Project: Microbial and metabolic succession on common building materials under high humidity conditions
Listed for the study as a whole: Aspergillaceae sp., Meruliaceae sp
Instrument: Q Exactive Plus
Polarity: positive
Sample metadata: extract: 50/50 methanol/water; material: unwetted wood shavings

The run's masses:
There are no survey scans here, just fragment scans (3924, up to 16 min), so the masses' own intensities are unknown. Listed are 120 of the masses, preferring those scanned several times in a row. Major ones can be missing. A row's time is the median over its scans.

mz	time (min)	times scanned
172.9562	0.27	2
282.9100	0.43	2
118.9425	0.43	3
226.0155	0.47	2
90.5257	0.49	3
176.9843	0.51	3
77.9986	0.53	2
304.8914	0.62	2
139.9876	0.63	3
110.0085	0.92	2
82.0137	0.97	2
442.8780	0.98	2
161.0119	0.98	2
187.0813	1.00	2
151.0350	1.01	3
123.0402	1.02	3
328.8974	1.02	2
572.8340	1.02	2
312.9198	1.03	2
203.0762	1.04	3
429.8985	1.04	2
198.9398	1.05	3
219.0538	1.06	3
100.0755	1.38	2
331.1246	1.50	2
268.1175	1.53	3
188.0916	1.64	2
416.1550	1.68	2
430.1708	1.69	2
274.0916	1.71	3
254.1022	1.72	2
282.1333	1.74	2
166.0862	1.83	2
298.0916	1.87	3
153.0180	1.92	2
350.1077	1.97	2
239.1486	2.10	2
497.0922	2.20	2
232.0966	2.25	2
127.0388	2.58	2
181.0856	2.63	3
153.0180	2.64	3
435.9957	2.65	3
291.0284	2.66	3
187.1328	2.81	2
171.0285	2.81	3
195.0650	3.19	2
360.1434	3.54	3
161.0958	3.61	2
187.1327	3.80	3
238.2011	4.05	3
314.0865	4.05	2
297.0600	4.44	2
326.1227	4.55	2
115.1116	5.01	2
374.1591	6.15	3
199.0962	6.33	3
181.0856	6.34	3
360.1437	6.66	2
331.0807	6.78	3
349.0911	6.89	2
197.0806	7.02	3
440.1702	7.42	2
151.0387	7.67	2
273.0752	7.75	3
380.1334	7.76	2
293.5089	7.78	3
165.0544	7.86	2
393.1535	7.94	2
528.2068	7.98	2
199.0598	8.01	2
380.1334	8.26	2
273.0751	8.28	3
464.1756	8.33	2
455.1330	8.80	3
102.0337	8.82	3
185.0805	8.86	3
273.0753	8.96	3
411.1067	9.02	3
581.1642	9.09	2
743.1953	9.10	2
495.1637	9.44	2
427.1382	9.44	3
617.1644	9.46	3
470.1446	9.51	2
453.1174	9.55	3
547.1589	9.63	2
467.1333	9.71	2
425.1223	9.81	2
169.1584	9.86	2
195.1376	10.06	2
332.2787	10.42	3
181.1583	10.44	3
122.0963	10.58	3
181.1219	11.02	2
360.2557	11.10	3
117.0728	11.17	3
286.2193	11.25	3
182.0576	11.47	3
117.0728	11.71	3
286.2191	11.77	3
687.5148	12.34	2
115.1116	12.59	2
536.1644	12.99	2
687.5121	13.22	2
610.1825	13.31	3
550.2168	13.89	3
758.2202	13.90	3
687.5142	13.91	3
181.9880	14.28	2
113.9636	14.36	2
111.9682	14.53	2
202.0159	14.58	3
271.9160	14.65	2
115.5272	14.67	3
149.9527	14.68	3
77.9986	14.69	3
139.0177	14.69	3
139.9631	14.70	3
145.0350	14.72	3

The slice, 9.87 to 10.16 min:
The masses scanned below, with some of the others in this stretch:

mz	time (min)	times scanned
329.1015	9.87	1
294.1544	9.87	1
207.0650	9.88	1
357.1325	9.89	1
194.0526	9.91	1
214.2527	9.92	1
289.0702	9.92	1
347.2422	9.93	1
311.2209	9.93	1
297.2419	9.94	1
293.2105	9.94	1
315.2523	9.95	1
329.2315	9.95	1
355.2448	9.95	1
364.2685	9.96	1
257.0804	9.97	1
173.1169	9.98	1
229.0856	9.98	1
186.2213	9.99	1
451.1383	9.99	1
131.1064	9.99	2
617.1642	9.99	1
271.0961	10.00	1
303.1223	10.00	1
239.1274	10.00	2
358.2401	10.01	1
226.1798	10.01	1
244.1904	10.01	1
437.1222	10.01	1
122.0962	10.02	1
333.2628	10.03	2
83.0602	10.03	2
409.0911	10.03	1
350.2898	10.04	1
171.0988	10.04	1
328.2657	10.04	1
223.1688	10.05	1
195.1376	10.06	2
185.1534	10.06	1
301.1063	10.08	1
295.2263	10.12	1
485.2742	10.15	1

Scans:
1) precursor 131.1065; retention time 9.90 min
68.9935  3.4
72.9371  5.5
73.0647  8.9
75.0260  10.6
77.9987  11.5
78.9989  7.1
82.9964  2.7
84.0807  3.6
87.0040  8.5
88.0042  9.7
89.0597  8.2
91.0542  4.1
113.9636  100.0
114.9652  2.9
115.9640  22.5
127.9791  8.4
The ion is C7H15O2+. Another ion of the same compound would help confirm this. Much of the strong signal is not assigned to this ion.

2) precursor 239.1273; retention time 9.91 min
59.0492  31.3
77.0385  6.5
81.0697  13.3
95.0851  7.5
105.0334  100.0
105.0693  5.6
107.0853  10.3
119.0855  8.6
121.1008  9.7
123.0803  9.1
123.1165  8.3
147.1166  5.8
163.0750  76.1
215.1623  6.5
C13H19O4+; most likely C13H18O4 as [M+H]+. No structure assigned. (p = 0.95).
Peak formulas, by exact mass:
163.0750: C10H11O2+ (loss of C3H8O2)
147.1166: C11H15+ (loss of C2H4O4)
123.1165: C9H15+ (loss of C4H4O4)
123.0803: C8H11O+ (loss of C5H8O3)
121.1008: C9H13+ (loss of C4H6O4)
119.0855: C9H11+ (loss of C4H8O4)
107.0853: C8H11+ (loss of C5H8O4)
105.0693: C8H9+ (loss of C5H10O4)
105.0334: C7H5O+ (loss of C6H14O3)
95.0851: C7H11+ (loss of C6H8O4)
81.0697: C6H9+ (loss of C7H10O4)
77.0385: C6H5+ (loss of C7H14O4)
59.0492: C3H7O+ (loss of C10H12O3)
Ranked candidates for C13H18O4 [M+H]+:
0.14 2-[2-(2-methoxyethoxy)ethoxy]-1-phenylethanone, COCCOCCOCC(=O)c1ccccc1
0.09 1-(2-hydroxypropoxy)propan-2-yl benzoate, CC(O)COCC(C)OC(=O)c1ccccc1
0.77 not listed

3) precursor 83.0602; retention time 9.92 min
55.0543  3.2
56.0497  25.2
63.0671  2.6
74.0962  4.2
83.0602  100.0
C4H7N2+; most likely C4H6N2 as [M+H]+. No structure assigned. (p = 0.96).
Peak formulas, by exact mass:
83.0602: precursor
56.0497: C3H6N+ (loss of HCN)
Ranked candidates for C4H6N2 [M+H]+:
0.38 Fomepizole, Cc1cn[nH]c1
0.07 4-methylimidazole, Cc1cnc[nH]1
0.55 not listed

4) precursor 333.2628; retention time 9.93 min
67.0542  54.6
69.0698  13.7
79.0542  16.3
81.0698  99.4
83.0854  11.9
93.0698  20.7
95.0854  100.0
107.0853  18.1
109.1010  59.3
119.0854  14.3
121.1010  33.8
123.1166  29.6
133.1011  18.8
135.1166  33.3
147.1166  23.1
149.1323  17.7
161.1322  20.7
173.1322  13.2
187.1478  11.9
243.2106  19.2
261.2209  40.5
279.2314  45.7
C18H37O5+; most likely C18H36O5 as [M+H]+. No structure assigned. (p = 0.96). Likely class: Fatty Acyls.
Peak formulas, by exact mass:
279.2314: C18H31O2+ (loss of 3 H2O)
261.2209: C18H29O+
243.2106: C18H27+
173.1322: C13H17+
161.1322: C12H17+
149.1323: C11H17+
147.1166: C11H15+
135.1166: C10H15+
133.1011: C10H13+
123.1166: C9H15+
121.1010: C9H13+
119.0854: C9H11+
109.1010: C8H13+
107.0853: C8H11+
95.0854: C7H11+
93.0698: C7H9+
83.0854: C6H11+
81.0698: C6H9+
79.0542: C6H7+
69.0698: C5H9+
67.0542: C5H7+
Ranked candidates for C18H36O5 [M+H]+:
0.05 CCCCCC(O)C(O)CC(O)CCCCCCCCC(=O)O (in silico)
0.04 9,10,13-trihydroxystearic acid, CCCCCC(O)CCC(O)C(O)CCCCCCCC(=O)O
0.03 9,12,13-trihydroxyoctadecanoic acid, CCCCCC(O)C(O)CCC(O)CCCCCCCC(=O)O (in silico)
0.88 not listed

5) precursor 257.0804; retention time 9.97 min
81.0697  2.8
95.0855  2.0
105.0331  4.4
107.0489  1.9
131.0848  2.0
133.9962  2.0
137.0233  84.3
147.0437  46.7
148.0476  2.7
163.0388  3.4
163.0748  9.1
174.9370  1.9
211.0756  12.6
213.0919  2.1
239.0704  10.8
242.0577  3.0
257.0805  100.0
Neutral formula C15H12O4 ([M+H]+); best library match isoliquiritigenin, SMILES O=C(C=Cc1ccc(O)cc1)c1ccc(O)cc1O. The spectrum does not separate it from Liquiritigenin (O=C1CC(c2ccc(O)cc2)Oc2cc(O)ccc21).
Peak formulas, by exact mass:
257.0805: precursor
239.0704: C15H11O3+ (loss of H2O)
211.0756: C14H11O2+ (loss of CH2O2)
163.0388: C9H7O3+ (loss of C6H6O)
147.0437: C9H7O2+ (loss of C6H6O2)
137.0233: C7H5O3+ (loss of C8H8O)

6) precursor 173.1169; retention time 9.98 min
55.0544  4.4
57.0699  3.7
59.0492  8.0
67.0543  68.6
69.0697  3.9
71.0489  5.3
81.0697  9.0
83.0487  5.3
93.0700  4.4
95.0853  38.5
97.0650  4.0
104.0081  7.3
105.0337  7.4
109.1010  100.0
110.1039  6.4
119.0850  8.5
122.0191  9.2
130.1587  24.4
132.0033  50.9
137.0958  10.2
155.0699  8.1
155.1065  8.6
C9H17O3+; most likely C9H16O3 as [M+H]+. No structure assigned. (p = 0.98).
Peak formulas, by exact mass:
155.1065: C9H15O2+ (loss of H2O)
137.0958: C9H13O+ (loss of 2 H2O)
119.0850: C9H11+ (loss of 3 H2O)
109.1010: C8H13+ (loss of CH2O2 + H2O)
95.0853: C7H11+ (loss of C2H6O3)
93.0700: C7H9+
83.0487: C5H7O+ (loss of C4H10O2)
81.0697: C6H9+ (loss of C3H8O3)
71.0489: C4H7O+ (loss of C5H10O2)
67.0543: C5H7+ (loss of C4H10O3)
59.0492: C3H7O+ (loss of C6H10O2)
55.0544: C4H7+ (loss of C5H10O3)

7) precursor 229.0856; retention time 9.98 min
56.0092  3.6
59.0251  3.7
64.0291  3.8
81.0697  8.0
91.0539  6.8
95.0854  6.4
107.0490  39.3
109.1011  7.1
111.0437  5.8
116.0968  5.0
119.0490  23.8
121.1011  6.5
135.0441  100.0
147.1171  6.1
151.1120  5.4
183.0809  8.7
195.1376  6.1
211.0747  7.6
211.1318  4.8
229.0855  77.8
[M+H]+ of C14H12O3; a weak lead is O=C1C=C(C=Cc2ccc(O)cc2)C=C(O)C1 or something close to it. (p = 0.51). Likely class: Stilbenes.
Peak formulas, by exact mass:
229.0855: precursor
211.0747: C14H11O2+ (loss of H2O)
183.0809: C13H11O+ (loss of CH2O2)
135.0441: C8H7O2+ (loss of C6H6O)
119.0490: C8H7O+ (loss of C6H6O2)
111.0437: C6H7O2+ (loss of C8H6O)
107.0490: C7H7O+ (loss of C7H6O2)
91.0539: C7H7+ (loss of C7H6O3)
81.0697: C6H9+ (loss of C8H4O3)
Ranked candidates for C14H12O3 [M+H]+:
0.42 O=C1C=C(C=Cc2ccc(O)cc2)C=C(O)C1
0.58 not listed

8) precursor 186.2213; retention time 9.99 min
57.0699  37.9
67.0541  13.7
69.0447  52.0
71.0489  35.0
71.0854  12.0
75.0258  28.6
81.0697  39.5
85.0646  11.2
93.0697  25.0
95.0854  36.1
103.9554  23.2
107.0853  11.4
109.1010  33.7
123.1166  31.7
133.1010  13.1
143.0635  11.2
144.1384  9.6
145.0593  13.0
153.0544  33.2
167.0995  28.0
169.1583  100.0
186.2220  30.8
Best ion formula, uncertain: C12H28N+. Much of the strong signal is not assigned to this ion.

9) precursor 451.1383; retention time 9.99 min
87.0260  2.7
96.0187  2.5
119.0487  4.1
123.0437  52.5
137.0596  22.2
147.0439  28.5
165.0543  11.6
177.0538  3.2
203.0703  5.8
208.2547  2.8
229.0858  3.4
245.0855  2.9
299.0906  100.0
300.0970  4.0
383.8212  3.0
C25H23O8+; most likely C25H22O8 as [M+H]+. No structure assigned. (p = 0.95).
Peak formulas, by exact mass:
299.0906: C17H15O5+ (loss of C8H8O3)
203.0703: C12H11O3+
165.0543: C9H9O3+
147.0439: C9H7O2+
137.0596: C8H9O2+
123.0437: C7H7O2+
119.0487: C8H7O+

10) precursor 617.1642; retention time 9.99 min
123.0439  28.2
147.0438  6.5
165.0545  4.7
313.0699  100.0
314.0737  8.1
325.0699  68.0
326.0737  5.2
The ion is C33H29O12+. (p = 0.95).
Peak formulas, by exact mass:
325.0699: C18H13O6+
313.0699: C17H13O6+
165.0545: C9H9O3+
147.0438: C9H7O2+
123.0439: C7H7O2+

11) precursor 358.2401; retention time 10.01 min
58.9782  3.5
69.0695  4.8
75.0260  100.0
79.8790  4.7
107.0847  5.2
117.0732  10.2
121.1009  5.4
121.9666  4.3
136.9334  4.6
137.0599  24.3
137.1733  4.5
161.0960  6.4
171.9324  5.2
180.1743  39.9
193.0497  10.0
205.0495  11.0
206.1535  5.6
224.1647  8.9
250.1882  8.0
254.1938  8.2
Formula candidates: C19H36NO3S+, score 0.54. Top candidate: [M+H]+ of C19H35NO3S. Under C19H36NO3S+: fragment formulas: 254.1938 C15H28NS+, 224.1647 C13H22NO2+, 206.1535 C13H20NO+, 180.1743 C12H22N+, 161.0960 C11H13O+, 137.0599 C8H9O2+, 121.1009 C9H13+, 117.0732 C6H13S+, 107.0847 C8H11+, 75.0260 C3H7S+, 69.0695 C5H9+.

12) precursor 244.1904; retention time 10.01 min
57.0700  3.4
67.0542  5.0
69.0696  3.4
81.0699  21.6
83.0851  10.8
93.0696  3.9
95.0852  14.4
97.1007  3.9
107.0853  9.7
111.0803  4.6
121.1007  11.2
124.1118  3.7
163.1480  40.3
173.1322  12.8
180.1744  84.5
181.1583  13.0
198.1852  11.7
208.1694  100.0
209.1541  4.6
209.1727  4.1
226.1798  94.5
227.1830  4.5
C13H26NO3+; most likely C13H25NO3 as [M+H]+. No structure assigned. (p = 0.96). Likely class: Fatty Acyls.
Peak formulas, by exact mass:
226.1798: C13H24NO2+ (loss of H2O)
209.1541: C13H21O2+ (loss of H2O + NH3)
208.1694: C13H22NO+ (loss of 2 H2O)
198.1852: C12H24NO+ (loss of CH2O2)
181.1583: C12H21O+ (loss of CH5NO2)
180.1744: C12H22N+ (loss of CH2O2 + H2O)
173.1322: C13H17+
163.1480: C12H19+
121.1007: C9H13+
111.0803: C7H11O+ (loss of C6H15NO2)
107.0853: C8H11+
95.0852: C7H11+ (loss of C6H15NO3)
83.0851: C6H11+ (loss of C7H15NO3)
81.0699: C6H9+ (loss of C7H17NO3)
67.0542: C5H7+ (loss of C8H19NO3)
Ranked candidates for C13H25NO3 [M+H]+:
0.21 13-amino-13-oxotridecanoic acid, NC(=O)CCCCCCCCCCCC(=O)O (in silico)
0.79 not listed

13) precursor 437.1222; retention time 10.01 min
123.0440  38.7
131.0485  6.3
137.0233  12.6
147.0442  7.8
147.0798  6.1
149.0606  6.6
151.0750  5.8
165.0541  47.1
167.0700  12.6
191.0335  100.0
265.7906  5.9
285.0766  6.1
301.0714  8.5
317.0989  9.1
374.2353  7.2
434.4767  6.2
Best ion formula, uncertain: C24H21O8+. (p = 0.63).
Peak formulas, by exact mass:
301.0714: C16H13O6+ (loss of C8H8O2)
285.0766: C16H13O5+ (loss of C8H8O3)
191.0335: C10H7O4+
167.0700: C9H11O3+
165.0541: C9H9O3+
151.0750: C9H11O2+
147.0798: C10H11O+
147.0442: C9H7O2+
137.0233: C7H5O3+
131.0485: C9H7O+
123.0440: C7H7O2+
Ranked candidates for C24H20O8 [M+H]+:
0.35 O=C1CC(c2ccc(O)cc2)c2c(cc(O)c3c2OC(c2ccc(O)c(O)c2)C(O)C3)O1
0.11 O=C1CC(c2ccc(O)c(O)c2)c2c(cc(O)c3c2OC(c2ccc(O)cc2)C(O)C3)O1
0.04 O=C1CC(c2ccc(O)c(O)c2)c2ccc3c(c2O1)CC(O)C(c1ccc(O)c(O)c1)O3
0.50 not listed

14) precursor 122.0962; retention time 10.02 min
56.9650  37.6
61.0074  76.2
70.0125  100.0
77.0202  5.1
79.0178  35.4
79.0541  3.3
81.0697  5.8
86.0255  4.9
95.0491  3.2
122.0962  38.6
Best ion formula, uncertain: C8H12N+. Another ion of the same compound would help confirm this. Much of the strong signal is not assigned to this ion.

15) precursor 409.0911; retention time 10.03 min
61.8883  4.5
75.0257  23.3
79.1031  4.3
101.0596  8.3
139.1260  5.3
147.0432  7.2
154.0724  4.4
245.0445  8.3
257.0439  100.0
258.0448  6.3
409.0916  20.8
C22H17O8+; most likely C22H16O8 as [M+H]+. No structure assigned. (p = 0.94). Likely class: Flavonoids.
Peak formulas, by exact mass:
409.0916: precursor
257.0439: C14H9O5+ (loss of C8H8O3)
245.0445: C13H9O5+ (loss of C9H8O3)
147.0432: C9H7O2+
Ranked candidates for C22H17O8 [M]+:
0.14 Oc1cc(O)c2cc3c4c(c(O)cc3[o+]c2c1)CC(O)C(c1ccc(O)c(O)c1)O4
0.86 not listed

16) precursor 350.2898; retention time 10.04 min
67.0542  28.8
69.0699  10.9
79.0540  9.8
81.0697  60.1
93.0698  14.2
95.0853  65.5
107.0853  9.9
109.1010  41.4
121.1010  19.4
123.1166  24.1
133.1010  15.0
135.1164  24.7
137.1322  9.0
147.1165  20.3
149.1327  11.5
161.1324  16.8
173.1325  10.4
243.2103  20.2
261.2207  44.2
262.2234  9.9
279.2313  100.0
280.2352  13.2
Appears at about the same time as scan 4, and together they fit one molecule, C18H36O5, as [M+H]+ there and [M+NH4]+ here. So this ion is probably C18H40NO5+.
Peak formulas, by exact mass:
279.2313: C18H31O2+
261.2207: C18H29O+
173.1325: C13H17+
161.1324: C12H17+
149.1327: C11H17+
147.1165: C11H15+
137.1322: C10H17+
135.1164: C10H15+
133.1010: C10H13+
123.1166: C9H15+
121.1010: C9H13+
109.1010: C8H13+
107.0853: C8H11+
95.0853: C7H11+
93.0698: C7H9+
81.0697: C6H9+
79.0540: C6H7+
69.0699: C5H9+
67.0542: C5H7+
Ranked candidates for C18H36O5 [M+NH4]+:
0.19 Isophloionolic acid, O=C(O)CCCCCCCC(O)C(O)CCCCCCCCO
0.81 not listed

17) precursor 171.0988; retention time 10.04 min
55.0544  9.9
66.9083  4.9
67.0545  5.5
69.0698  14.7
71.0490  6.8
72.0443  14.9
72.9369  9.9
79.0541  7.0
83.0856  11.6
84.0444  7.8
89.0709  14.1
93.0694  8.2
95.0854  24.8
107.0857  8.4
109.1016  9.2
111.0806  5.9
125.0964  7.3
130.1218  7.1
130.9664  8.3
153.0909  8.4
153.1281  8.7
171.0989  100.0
The ion is C7H16NaO3+. Another ion of the same compound would help confirm this.

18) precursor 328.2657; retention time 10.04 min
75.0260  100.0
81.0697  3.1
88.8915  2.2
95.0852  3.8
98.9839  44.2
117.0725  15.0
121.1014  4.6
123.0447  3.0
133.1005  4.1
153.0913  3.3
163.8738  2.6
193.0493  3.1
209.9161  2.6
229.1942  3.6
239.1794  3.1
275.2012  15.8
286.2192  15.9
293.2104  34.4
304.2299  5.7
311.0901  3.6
Best ion formula, uncertain: C19H38NOS+. A better scan would help confirm this. (p = 0.75).
Peak formulas, by exact mass:
286.2192: C16H32NOS+ (loss of C3H6)
133.1005: C10H13+
121.1014: C9H13+
117.0725: C6H13S+
75.0260: C3H7S+

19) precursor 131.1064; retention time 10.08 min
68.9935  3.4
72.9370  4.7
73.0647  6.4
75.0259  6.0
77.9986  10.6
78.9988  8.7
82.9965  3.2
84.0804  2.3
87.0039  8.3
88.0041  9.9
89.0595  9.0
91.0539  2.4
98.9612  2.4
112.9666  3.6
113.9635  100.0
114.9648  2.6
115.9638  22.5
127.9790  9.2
The ion is C7H15O2+. Another ion of the same compound would help confirm this. Much of the strong signal is not assigned to this ion.

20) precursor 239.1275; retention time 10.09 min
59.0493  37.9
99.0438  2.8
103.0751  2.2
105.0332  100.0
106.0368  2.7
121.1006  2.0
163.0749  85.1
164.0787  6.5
C13H19O4+; most likely C13H18O4 as [M+H]+. No structure assigned. (p = 0.99).
Peak formulas, by exact mass:
163.0749: C10H11O2+ (loss of C3H8O2)
105.0332: C7H5O+ (loss of C6H14O3)
59.0493: C3H7O+ (loss of C10H12O3)
Ranked candidates for C13H18O4 [M+H]+:
0.14 2-[2-(2-methoxyethoxy)ethoxy]-1-phenylethanone, COCCOCCOCC(=O)c1ccccc1
0.09 1-(2-hydroxypropoxy)propan-2-yl benzoate, CC(O)COCC(C)OC(=O)c1ccccc1
0.77 not listed

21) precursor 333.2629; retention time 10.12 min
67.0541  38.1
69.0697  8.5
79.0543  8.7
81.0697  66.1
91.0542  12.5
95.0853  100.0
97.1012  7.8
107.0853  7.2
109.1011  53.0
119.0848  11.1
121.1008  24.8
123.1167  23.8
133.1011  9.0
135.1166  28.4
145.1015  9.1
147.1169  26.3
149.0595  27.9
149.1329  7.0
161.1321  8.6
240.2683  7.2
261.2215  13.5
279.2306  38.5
C18H37O5+; most likely C18H36O5 as [M+H]+. No structure assigned. (p = 0.95). Likely class: Fatty Acyls.
Peak formulas, by exact mass:
279.2306: C18H31O2+ (loss of 3 H2O)
261.2215: C18H29O+
161.1321: C12H17+
149.1329: C11H17+
147.1169: C11H15+
145.1015: C11H13+
135.1166: C10H15+
133.1011: C10H13+
123.1167: C9H15+
121.1008: C9H13+
119.0848: C9H11+
109.1011: C8H13+
107.0853: C8H11+
97.1012: C7H13+
95.0853: C7H11+
91.0542: C7H7+
81.0697: C6H9+
79.0543: C6H7+
69.0697: C5H9+
67.0541: C5H7+
Ranked candidates for C18H36O5 [M+H]+:
0.05 CCCCCC(O)C(O)CC(O)CCCCCCCCC(=O)O (in silico)
0.04 9,10,13-trihydroxystearic acid, CCCCCC(O)CCC(O)C(O)CCCCCCCC(=O)O
0.03 9,12,13-trihydroxyoctadecanoic acid, CCCCCC(O)C(O)CCC(O)CCCCCCCC(=O)O (in silico)
0.88 not listed

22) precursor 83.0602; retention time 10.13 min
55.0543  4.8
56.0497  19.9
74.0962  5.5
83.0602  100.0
C4H7N2+; most likely C4H6N2 as [M+H]+. No structure assigned. (p = 0.97).
Peak formulas, by exact mass:
83.0602: precursor
56.0497: C3H6N+ (loss of HCN)
Ranked candidates for C4H6N2 [M+H]+:
0.38 Fomepizole, Cc1cn[nH]c1
0.07 4-methylimidazole, Cc1cnc[nH]1
0.55 not listed

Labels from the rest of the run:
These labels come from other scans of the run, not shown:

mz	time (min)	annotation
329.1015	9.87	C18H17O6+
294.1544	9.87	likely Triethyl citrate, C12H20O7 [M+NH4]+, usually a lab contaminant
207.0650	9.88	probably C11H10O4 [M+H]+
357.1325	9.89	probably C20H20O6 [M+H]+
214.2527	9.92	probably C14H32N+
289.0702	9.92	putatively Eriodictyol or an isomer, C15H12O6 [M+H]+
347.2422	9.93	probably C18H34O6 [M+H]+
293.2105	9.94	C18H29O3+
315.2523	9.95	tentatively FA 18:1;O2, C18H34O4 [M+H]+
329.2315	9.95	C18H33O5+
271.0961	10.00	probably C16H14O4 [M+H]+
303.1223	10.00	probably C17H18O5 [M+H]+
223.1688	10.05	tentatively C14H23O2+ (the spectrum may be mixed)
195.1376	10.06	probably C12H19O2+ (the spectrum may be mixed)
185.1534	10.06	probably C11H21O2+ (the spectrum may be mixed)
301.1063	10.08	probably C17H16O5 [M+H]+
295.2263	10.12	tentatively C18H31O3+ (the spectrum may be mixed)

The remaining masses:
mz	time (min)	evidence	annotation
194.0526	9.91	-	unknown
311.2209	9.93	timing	probably [M+H-2H2O]+ of the molecule that gives 347.2422 (C18H34O6)
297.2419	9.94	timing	probably [M+H-H2O]+ of the molecule that gives 315.2523 (tentatively FA 18:1;O2)
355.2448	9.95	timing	probably [M+Na]+ of the molecule that gives 333.2628 (C18H36O5)
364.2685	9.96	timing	probably [M+NH4]+ of the molecule that gives 347.2422 (C18H34O6)
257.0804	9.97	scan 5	putatively isoliquiritigenin or an isomer, C15H12O4 [M+H]+
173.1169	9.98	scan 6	probably C9H16O3 [M+H]+
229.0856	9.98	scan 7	tentatively O=C1C=C(C=Cc2ccc(O)cc2)C=C(O)C1 or an isomer, C14H12O3 [M+H]+
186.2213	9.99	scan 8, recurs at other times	tentatively C12H28N+ (the spectrum may be mixed) (perhaps background, or a peak's tail)
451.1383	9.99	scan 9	probably C25H22O8 [M+H]+
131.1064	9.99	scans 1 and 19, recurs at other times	probably C7H15O2+ (the spectrum may be mixed) (perhaps background, or a peak's tail)
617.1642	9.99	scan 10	C33H29O12+
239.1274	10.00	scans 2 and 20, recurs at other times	probably C13H18O4 [M+H]+ (perhaps background, or a peak's tail)
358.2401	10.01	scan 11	unknown
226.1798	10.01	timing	probably [M+H-H2O]+ of the molecule that gives 244.1904 (C13H25NO3)
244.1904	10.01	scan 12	probably C13H25NO3 [M+H]+
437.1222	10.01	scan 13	tentatively C24H21O8+
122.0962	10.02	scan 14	tentatively C8H12N+ (the spectrum may be mixed)
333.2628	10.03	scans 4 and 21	probably C18H36O5 [M+H]+
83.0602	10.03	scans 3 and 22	probably C4H6N2 [M+H]+
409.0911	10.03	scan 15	probably C22H16O8 [M+H]+
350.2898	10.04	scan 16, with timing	probably [M+NH4]+ of the molecule that gives 333.2628 (C18H36O5)
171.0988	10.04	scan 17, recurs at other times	probably C7H16NaO3+ (perhaps background, or a peak's tail)
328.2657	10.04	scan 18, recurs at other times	tentatively C19H38NOS+ (perhaps background, or a peak's tail)
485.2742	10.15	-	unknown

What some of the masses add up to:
- At 9.93 min, 3 masses probably come from one molecule, C18H34O6: 347.2422 [M+H]+, 364.2685 [M+NH4]+ and 311.2209 [M+H-2H2O]+.
- At 9.95 min, 2 masses probably come from one molecule, tentatively FA 18:1;O2 (C18H34O4): 315.2523 [M+H]+ and 297.2419 [M+H-H2O]+.
- At 10.01 min, 2 masses probably come from one molecule, C13H25NO3: 244.1904 [M+H]+ and 226.1798 [M+H-H2O]+.
- At 10.03 min, 3 masses probably come from one molecule, C18H36O5: 333.2628 [M+H]+, 355.2448 [M+Na]+ and 350.2898 [M+NH4]+.